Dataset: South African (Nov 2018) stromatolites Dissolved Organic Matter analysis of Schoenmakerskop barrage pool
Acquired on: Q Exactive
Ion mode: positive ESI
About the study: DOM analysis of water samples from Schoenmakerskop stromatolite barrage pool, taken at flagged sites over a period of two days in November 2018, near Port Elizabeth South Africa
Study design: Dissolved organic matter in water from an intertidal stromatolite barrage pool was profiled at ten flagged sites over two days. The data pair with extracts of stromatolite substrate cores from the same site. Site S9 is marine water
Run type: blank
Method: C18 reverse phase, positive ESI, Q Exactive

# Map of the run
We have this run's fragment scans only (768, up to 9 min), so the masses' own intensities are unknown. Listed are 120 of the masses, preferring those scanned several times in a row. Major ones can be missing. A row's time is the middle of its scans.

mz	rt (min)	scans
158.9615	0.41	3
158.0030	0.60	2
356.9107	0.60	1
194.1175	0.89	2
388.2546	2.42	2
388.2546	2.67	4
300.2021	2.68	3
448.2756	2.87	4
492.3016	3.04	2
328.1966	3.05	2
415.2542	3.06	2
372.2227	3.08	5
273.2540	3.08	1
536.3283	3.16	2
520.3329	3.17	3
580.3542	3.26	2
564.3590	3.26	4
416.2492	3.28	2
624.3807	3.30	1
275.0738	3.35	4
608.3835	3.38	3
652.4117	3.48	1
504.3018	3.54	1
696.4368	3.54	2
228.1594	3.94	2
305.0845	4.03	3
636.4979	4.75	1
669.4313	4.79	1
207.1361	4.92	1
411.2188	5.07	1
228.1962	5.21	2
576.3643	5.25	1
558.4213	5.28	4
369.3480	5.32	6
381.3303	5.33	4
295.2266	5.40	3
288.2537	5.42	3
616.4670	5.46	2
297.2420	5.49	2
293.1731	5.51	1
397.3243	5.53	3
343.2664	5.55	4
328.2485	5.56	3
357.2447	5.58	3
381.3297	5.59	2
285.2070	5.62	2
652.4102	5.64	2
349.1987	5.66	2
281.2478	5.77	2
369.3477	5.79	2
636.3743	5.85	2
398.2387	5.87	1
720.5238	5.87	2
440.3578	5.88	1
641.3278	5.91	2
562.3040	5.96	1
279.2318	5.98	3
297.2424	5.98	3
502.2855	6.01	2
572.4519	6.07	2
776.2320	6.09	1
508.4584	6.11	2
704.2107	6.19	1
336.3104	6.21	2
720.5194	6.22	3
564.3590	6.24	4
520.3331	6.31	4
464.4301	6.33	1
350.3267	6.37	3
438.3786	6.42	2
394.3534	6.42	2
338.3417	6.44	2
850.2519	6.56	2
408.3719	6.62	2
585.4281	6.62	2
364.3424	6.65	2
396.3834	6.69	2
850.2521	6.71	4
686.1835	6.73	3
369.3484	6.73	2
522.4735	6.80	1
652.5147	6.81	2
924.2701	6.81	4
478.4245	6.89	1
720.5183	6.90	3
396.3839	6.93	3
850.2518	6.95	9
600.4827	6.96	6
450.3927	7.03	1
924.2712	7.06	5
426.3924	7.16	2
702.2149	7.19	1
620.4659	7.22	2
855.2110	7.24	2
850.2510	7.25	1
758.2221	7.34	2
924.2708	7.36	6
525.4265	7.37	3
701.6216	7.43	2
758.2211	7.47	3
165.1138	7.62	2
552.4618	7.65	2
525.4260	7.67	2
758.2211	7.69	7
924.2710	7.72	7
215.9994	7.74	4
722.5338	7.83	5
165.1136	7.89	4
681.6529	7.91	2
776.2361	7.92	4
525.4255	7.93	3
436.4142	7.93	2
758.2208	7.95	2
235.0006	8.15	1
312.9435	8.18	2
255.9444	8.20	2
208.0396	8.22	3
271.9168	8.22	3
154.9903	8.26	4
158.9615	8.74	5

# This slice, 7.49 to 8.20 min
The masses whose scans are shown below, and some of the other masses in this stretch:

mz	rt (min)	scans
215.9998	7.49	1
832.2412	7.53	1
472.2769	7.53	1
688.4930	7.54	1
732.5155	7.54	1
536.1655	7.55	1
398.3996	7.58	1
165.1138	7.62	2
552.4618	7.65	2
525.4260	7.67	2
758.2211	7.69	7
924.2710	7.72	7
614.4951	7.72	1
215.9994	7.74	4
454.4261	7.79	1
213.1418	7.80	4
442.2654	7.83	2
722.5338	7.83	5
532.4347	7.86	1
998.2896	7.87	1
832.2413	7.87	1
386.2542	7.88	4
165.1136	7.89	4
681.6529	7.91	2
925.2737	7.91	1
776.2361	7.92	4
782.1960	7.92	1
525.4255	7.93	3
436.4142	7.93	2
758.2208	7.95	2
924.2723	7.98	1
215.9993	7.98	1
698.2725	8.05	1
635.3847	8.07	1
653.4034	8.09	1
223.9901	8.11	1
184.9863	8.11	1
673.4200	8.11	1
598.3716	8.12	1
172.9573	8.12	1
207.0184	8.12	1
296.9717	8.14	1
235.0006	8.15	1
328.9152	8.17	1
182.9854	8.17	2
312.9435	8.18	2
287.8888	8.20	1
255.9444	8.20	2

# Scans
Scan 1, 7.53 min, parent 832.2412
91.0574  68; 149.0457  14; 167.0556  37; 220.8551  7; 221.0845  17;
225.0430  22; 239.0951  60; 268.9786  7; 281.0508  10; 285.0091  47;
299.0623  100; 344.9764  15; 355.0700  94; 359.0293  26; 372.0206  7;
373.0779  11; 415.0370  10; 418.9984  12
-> Likely siloxane background ion.

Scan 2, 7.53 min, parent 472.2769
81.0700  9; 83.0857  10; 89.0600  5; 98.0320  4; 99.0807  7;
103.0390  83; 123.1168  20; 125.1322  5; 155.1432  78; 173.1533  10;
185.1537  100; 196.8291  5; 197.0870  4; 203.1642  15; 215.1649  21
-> Ion C20H42NO11+, likely [M+NH4]+ of C20H38O11; structure open.
Assigned peaks: 81.0700 = C6H9+; 83.0857 = C6H11+; 89.0600 = C4H9O2+; 99.0807 = C6H11O+; 103.0390 = C4H7O3+; 123.1168 = C9H15+; 125.1322 = C9H17+; 155.1432 = C10H19O+; 173.1533 = C10H21O2+; 185.1537 = C11H21O2+; 203.1642 = C11H23O3+; 215.1649 = C12H23O3+

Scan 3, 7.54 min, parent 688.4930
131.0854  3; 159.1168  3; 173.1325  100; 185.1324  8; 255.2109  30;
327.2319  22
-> [M+NH4]+ of C44H62O5; best candidate, uncertain: CC(C)c1ccc2c(c1)CCC1C(C)(C(=O)OCCOCCOC(=O)C3(C)CCCC4(C)c5ccc(C(C)C)cc5CCC34)CCCC21C. Class: Prenol lipids.
Structure candidates for C44H62O5 [M+NH4]+, most likely first: CC(C)c1ccc2c(c1)CCC1C(C)(C(=O)OCCOCCOC(=O)C3(C)CCCC4(C)c5ccc(C(C)C)cc5CCC34)CCCC21C: 0.51; CC(C)c1ccc2c(c1)CCC1CC(C)(C(=O)OCCOCCOC(=O)C3(C)CCC4(C)c5ccc(C(C)C)cc5CCC4C3)CCC21C: 0.10; none of these: 0.39
Assigned peaks: 173.1325 = C13H17+; 185.1324 = C14H17+; 255.2109 = C19H27+; 327.2319 = C22H31O2+

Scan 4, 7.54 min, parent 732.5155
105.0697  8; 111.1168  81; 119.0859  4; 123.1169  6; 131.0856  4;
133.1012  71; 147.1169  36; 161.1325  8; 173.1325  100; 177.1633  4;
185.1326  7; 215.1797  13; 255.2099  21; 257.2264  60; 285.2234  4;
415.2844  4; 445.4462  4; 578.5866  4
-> [M+NH4]+ of C46H66O6; best candidate, uncertain: CC(C)c1ccc2c(c1)CCC1C(C)(C(=O)OCCOCCOCCOC(=O)C3(C)CCCC4(C)c5ccc(C(C)C)cc5CCC34)CCCC21C.
Structure candidates for C46H66O6 [M+NH4]+, most likely first: CC(C)c1ccc2c(c1)CCC1C(C)(C(=O)OCCOCCOCCOC(=O)C3(C)CCCC4(C)c5ccc(C(C)C)cc5CCC34)CCCC21C: 0.58; CC(C)c1ccc2c(c1)CCC1C(C)(C(=O)OCC(O)CCC(O)COC(=O)C3(C)CCCC4(C)c5ccc(C(C)C)cc5CCC34)CCCC21C: 0.04; none of these: 0.38
Assigned peaks: 105.0697 = C8H9+; 111.1168 = C8H15+; 119.0859 = C9H11+; 123.1169 = C9H15+; 131.0856 = C10H11+; 147.1169 = C11H15+; 161.1325 = C12H17+; 173.1325 = C13H17+; 185.1326 = C14H17+; 215.1797 = C16H23+; 255.2099 = C19H27+; 257.2264 = C19H29+; 415.2844 = C26H39O4+

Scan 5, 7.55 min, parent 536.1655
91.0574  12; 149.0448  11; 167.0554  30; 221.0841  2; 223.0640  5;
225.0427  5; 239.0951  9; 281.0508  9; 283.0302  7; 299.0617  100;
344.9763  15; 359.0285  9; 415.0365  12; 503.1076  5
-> Likely siloxane background ion.

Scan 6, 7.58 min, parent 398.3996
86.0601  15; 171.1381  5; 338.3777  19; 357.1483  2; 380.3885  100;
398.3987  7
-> Ion C25H52NO2+, likely [M+H]+ of C25H51NO2; structure open.
Structure candidates for C25H51NO2 [M+H]+, most likely first: N-(3-hydroxypropyl)docosanamide, CCCCCCCCCCCCCCCCCCCCCC(=O)NCCCO: 0.18; N-(2-hydroxypropyl)docosanamide, CCCCCCCCCCCCCCCCCCCCCC(=O)NCC(C)O: 0.08; none of these: 0.74
Assigned peaks: 86.0601 = C4H8NO+; 171.1381 = C10H19O2+; 338.3777 = C23H48N+; 380.3885 = C25H50NO+; 398.3987 = precursor

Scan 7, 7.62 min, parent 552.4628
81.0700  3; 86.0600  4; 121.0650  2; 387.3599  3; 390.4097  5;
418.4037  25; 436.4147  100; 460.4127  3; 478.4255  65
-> Precursor ion composition C33H62NO5+; no structure assigned.
Assigned peaks: 390.4097 = C27H52N+; 418.4037 = C28H52NO+; 436.4147 = C28H54NO2+; 478.4255 = C30H56NO3+

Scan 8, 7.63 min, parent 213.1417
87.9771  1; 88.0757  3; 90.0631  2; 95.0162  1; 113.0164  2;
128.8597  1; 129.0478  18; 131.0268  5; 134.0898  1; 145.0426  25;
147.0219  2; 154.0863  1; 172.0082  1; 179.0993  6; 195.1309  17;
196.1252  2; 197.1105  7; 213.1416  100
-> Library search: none. Formula: undetermined. Precursor loses H2O to 195.1309.

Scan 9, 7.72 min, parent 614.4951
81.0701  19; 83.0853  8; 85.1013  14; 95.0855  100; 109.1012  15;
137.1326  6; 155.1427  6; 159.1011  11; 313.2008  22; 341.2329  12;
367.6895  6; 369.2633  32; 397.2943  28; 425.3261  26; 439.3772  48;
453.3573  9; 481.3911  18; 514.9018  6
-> Best ion formula, uncertain: C35H68NO7+.
Assigned peaks: 81.0701 = C6H9+; 83.0853 = C6H11+; 85.1013 = C6H13+; 95.0855 = C7H11+; 109.1012 = C8H13+; 137.1326 = C10H17+; 155.1427 = C10H19O+; 159.1011 = C8H15O3+; 313.2008 = C17H29O5+; 341.2329 = C19H33O5+; 369.2633 = C21H37O5+; 397.2943 = C23H41O5+; 425.3261 = C25H45O5+; 439.3772 = C27H51O4+; 453.3573 = C27H49O5+

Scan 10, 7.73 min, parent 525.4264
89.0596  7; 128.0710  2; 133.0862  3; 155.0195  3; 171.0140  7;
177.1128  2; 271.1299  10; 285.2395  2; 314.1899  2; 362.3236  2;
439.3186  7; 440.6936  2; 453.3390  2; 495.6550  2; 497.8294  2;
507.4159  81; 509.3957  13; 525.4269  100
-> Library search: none. Candidate ion formulas, none certain: C30H57N2O5+, score 0.97. If right, neutral C30H56N2O5, [M+H]+. If C30H57N2O5+: fragments: 509.3957 C29H53N2O5+, 507.4159 C30H55N2O4+, 439.3186 C24H43N2O5+, 271.1299 C12H19N2O5+. Precursor loses H2O to 507.4159.

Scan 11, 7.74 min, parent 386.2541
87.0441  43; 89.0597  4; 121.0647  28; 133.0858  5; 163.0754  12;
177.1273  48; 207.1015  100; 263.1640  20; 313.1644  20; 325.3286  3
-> Likely Cc1cc(CCC(=O)OCCOCCOCCO)cc(C(C)(C)C)c1O (C20H32O6, [M+NH4]+).
Structure candidates for C20H32O6 [M+NH4]+, most likely first: Cc1cc(CCC(=O)OCCOCCOCCO)cc(C(C)(C)C)c1O: 0.80; none of these: 0.20
Assigned peaks: 87.0441 = C4H7O2+; 121.0647 = C8H9O+; 163.0754 = C10H11O2+; 177.1273 = C12H17O+ from *Cc1cc(C)c(O)c(C(C)(C)C)c1; 207.1015 = C12H15O3+; 313.1644 = C16H25O6+ from *c1cc(CCC(=O)OCCOCCOCCO)cc(C)c1O

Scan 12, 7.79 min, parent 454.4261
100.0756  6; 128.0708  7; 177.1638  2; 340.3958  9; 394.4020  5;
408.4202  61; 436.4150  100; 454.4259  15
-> Ion C28H56NO3+, likely [M+H]+ of C28H55NO3; structure open.
Assigned peaks: 100.0756 = C5H10NO+; 128.0708 = C6H10NO2+; 408.4202 = C27H54NO+; 436.4150 = C28H54NO2+; 454.4259 = precursor

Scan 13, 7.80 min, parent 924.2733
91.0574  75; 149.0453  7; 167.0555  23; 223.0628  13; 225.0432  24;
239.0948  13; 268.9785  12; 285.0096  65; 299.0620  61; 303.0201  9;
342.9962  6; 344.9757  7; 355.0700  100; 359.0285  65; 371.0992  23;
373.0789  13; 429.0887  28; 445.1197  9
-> Likely siloxane background ion.

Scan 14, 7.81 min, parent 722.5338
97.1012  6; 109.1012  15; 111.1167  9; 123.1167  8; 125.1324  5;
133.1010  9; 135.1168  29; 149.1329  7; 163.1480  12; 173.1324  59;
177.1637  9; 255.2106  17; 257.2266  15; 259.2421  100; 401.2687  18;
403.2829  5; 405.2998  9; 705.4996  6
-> Ion C45H72NO6+, likely [M+NH4]+ of C45H68O6; structure open.
Structure candidates for C45H68O6 [M+NH4]+, most likely first: CC(C)c1ccc2c(c1)CCC1C(C)(C(=O)OCC(CO)(CO)COC(=O)C3(C)CCCC4(C)C5CCC(C(C)C)C=C5CCC34)CCCC21C (in silico): 0.08; CC(C)C1=CC2=CCC3C(C)(C(=O)OCCOCCOCOC(=O)C4(C)CCCC5(C)C6CCC(C(C)C)=CC6=CCC45)CCCC3(C)C2CC1: 0.03; none of these: 0.89
Assigned peaks: 97.1012 = C7H13+; 109.1012 = C8H13+; 111.1167 = C8H15+; 123.1167 = C9H15+; 125.1324 = C9H17+; 135.1168 = C10H15+; 149.1329 = C11H17+; 163.1480 = C12H19+; 173.1324 = C13H17+; 177.1637 = C13H21+; 255.2106 = C19H27+; 257.2266 = C19H29+; 259.2421 = C19H31+; 401.2687 = C25H37O4+; 403.2829 = C25H39O4+; 405.2998 = C25H41O4+

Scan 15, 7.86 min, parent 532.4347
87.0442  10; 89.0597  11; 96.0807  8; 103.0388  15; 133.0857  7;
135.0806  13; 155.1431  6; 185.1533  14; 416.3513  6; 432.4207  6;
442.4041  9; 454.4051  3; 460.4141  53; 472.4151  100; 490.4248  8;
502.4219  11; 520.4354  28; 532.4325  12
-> Best ion formula, uncertain: C33H58NO4+.
Assigned peaks: 87.0442 = C4H7O2+; 96.0807 = C6H10N+; 103.0388 = C4H7O3+; 135.0806 = C9H11O+; 155.1431 = C10H19O+; 185.1533 = C11H21O2+; 416.3513 = C27H46NO2+; 432.4207 = C29H54NO+; 442.4041 = C30H52NO+; 460.4141 = C30H54NO2+; 472.4151 = C31H54NO2+; 490.4248 = C31H56NO3+; 532.4325 = precursor

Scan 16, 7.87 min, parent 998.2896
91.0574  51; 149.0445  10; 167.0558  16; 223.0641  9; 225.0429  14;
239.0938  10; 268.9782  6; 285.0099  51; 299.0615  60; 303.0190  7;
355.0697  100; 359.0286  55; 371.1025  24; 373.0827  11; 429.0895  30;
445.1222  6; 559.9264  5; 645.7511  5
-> Likely siloxane background ion.

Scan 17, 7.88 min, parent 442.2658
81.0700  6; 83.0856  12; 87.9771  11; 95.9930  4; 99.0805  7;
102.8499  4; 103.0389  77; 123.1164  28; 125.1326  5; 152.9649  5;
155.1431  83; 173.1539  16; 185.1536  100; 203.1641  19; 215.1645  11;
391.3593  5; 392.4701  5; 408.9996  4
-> Ion C19H40NO10+, likely [M+NH4]+ of C19H36O10; structure open.
Assigned peaks: 81.0700 = C6H9+; 83.0856 = C6H11+; 99.0805 = C6H11O+; 103.0389 = C4H7O3+; 123.1164 = C9H15+; 125.1326 = C9H17+; 155.1431 = C10H19O+; 173.1539 = C10H21O2+; 185.1536 = C11H21O2+; 203.1641 = C11H23O3+; 215.1645 = C12H23O3+

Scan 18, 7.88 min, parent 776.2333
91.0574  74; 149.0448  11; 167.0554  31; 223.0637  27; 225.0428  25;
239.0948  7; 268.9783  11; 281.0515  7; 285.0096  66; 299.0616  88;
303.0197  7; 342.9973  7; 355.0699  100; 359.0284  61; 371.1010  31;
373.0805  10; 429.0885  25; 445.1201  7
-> Likely siloxane background ion.

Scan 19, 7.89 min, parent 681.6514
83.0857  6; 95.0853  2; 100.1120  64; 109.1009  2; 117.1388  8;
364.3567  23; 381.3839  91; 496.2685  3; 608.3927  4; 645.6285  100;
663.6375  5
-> [M+H]+ of C42H84N2O4; a weak lead is CCCCCCC(O)CCCCCCCCCCC(=O)NCCCCCCNC(=O)CCCCCCCCCCC(O)CCCCCC or something close to it. Class: Fatty Acyls.
Assigned peaks: 83.0857 = C6H11+; 100.1120 = C6H14N+; 117.1388 = C6H17N2+; 364.3567 = C24H46NO+; 381.3839 = C24H49N2O+; 645.6285 = C42H81N2O2+; 663.6375 = C42H83N2O3+

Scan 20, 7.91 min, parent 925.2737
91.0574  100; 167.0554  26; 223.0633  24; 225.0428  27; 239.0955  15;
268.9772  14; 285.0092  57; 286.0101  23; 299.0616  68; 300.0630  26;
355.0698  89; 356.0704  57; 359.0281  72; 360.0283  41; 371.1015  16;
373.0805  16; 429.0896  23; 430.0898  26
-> Likely siloxane background ion.

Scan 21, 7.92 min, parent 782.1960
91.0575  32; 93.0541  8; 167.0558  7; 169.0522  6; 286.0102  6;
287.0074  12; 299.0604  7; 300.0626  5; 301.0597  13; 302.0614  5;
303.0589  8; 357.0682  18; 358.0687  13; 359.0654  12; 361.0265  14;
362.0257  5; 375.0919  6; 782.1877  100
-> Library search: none. Formula: undetermined. Small ions: 93.0541 C3H9O3+.

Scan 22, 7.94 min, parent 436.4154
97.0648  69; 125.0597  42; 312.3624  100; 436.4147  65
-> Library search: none. Candidate ion formulas, none certain: C28H54NO2+, score 0.90. If C28H54NO2+: fragments: 312.3624 C21H46N+, 125.0597 C7H9O2+, 97.0648 C6H9O+.

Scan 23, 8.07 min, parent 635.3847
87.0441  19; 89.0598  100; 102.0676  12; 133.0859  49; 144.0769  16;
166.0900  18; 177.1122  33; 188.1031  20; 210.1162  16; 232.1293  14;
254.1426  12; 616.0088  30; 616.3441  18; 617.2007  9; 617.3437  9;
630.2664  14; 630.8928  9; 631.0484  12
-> Likely HO-PEG14-OH, OCCOCCOCCOCCOCCOCCOCCOCCOCCOCCOCCOCCOCCOCCO (C28H58O15, [M+H]+). Class: Organooxygen compounds.
Structure candidates for C28H58O15 [M+H]+, most likely first: HO-PEG14-OH, OCCOCCOCCOCCOCCOCCOCCOCCOCCOCCOCCOCCOCCOCCO: 0.83; none of these: 0.17
Assigned peaks: 87.0441 = C4H7O2+; 89.0598 = C4H9O2+ from *CCOCCO; 177.1122 = C8H17O4+ from *CCOCCOCCOCCO

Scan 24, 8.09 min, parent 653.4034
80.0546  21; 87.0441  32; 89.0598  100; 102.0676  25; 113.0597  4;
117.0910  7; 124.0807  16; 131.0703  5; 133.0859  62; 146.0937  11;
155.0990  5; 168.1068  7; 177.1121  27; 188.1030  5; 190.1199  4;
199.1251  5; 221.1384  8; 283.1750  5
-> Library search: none. Formula: undetermined. Small ions: 117.0910 C6H13O2+, 89.0598 C4H9O2+, 87.0441 C4H7O2+. Possible markers: 89.0598 (polyethylene glycol unit).

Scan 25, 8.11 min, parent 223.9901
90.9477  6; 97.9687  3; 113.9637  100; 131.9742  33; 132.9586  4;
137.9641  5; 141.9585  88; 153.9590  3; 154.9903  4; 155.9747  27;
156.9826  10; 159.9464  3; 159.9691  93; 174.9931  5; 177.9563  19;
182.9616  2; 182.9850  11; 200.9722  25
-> Likely inorganic or metal-containing ion.

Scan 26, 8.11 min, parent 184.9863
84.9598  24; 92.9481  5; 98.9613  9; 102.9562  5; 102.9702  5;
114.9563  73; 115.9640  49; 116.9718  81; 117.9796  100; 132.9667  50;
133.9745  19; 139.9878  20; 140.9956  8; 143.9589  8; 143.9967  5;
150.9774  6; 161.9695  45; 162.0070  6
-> Likely inorganic or metal-containing ion.

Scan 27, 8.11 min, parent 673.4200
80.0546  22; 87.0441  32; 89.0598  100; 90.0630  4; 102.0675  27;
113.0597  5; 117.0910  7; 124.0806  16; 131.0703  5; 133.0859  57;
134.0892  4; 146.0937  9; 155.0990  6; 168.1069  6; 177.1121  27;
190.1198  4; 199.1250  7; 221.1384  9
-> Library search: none. Formula: undetermined. Small ions: 117.0910 C6H13O2+, 89.0598 C4H9O2+, 87.0441 C4H7O2+. Possible markers: 89.0598 (polyethylene glycol unit).

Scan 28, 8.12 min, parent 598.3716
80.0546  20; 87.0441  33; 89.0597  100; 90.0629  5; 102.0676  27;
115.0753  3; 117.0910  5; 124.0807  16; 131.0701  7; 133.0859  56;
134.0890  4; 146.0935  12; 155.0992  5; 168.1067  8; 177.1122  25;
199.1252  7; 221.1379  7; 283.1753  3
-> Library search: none. Formula: undetermined. Small ions: 117.0910 C6H13O2+, 89.0597 C4H9O2+, 87.0441 C4H7O2+. Possible markers: 89.0597 (polyethylene glycol unit).

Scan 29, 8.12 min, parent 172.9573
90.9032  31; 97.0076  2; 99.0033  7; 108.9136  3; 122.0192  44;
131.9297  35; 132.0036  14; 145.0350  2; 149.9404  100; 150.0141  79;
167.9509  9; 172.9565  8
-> Reads as iron adduct ion (FeC4H6N2Cl+). A better scan would help confirm this.

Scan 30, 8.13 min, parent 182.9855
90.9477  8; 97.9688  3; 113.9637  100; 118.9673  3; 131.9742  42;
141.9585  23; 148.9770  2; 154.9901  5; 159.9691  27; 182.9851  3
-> Likely inorganic or metal-containing ion.

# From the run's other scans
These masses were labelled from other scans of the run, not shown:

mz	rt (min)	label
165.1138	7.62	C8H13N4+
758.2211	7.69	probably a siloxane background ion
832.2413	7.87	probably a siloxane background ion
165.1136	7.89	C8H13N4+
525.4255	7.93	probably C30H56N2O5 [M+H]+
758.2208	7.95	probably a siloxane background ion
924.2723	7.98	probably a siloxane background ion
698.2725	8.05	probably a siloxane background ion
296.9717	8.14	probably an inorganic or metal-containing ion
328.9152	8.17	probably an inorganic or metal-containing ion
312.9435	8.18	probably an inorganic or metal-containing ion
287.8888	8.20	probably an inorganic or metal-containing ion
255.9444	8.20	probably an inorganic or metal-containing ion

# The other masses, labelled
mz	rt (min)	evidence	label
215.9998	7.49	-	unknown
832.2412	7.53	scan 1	probably a siloxane background ion
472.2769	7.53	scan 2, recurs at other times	probably C20H38O11 [M+NH4]+ (perhaps background, or a peak's tail)
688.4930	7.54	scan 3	tentatively CC(C)c1ccc2c(c1)CCC1C(C)(C(=O)OCCOCCOC(=O)C3(C)CCCC4(C)c5ccc(C(C)C)cc5CCC34)CCCC21C, C44H62O5 [M+NH4]+, usually a lab contaminant
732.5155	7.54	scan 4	tentatively CC(C)c1ccc2c(c1)CCC1C(C)(C(=O)OCCOCCOCCOC(=O)C3(C)CCCC4(C)c5ccc(C(C)C)cc5CCC34)CCCC21C, C46H66O6 [M+NH4]+, usually a lab contaminant
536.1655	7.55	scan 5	probably a siloxane background ion
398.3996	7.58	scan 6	probably C25H51NO2 [M+H]+
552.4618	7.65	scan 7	C33H62NO5+
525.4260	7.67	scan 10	unknown
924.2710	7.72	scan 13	probably a siloxane background ion
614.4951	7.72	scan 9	tentatively C35H68NO7+
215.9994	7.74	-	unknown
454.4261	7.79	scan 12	probably C28H55NO3 [M+H]+
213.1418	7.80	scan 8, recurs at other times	unknown (perhaps background, or a peak's tail)
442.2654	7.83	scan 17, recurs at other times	probably C19H36O10 [M+NH4]+ (perhaps background, or a peak's tail)
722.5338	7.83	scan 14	probably C45H68O6 [M+NH4]+
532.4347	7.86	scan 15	tentatively C33H58NO4+
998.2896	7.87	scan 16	probably a siloxane background ion
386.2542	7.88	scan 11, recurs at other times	likely Cc1cc(CCC(=O)OCCOCCOCCO)cc(C(C)(C)C)c1O, C20H32O6 [M+NH4]+, usually a lab contaminant (perhaps background, or a peak's tail)
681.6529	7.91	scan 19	tentatively CCCCCCC(O)CCCCCCCCCCC(=O)NCCCCCCNC(=O)CCCCCCCCCCC(O)CCCCCC or an isomer, C42H84N2O4 [M+H]+, usually a lab contaminant
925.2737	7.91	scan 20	probably a siloxane background ion
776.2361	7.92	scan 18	probably a siloxane background ion
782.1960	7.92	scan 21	unknown
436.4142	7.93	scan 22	unknown
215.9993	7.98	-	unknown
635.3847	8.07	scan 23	likely HO-PEG14-OH, C28H58O15 [M+H]+, usually a lab contaminant
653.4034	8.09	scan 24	unknown
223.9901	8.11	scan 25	probably an inorganic or metal-containing ion
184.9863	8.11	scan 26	probably an inorganic or metal-containing ion
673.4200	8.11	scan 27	unknown
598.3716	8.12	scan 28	unknown
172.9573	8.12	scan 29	probably an iron adduct ion
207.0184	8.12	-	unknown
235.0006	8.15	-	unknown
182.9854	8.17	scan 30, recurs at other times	probably an inorganic or metal-containing ion (perhaps background, or a peak's tail)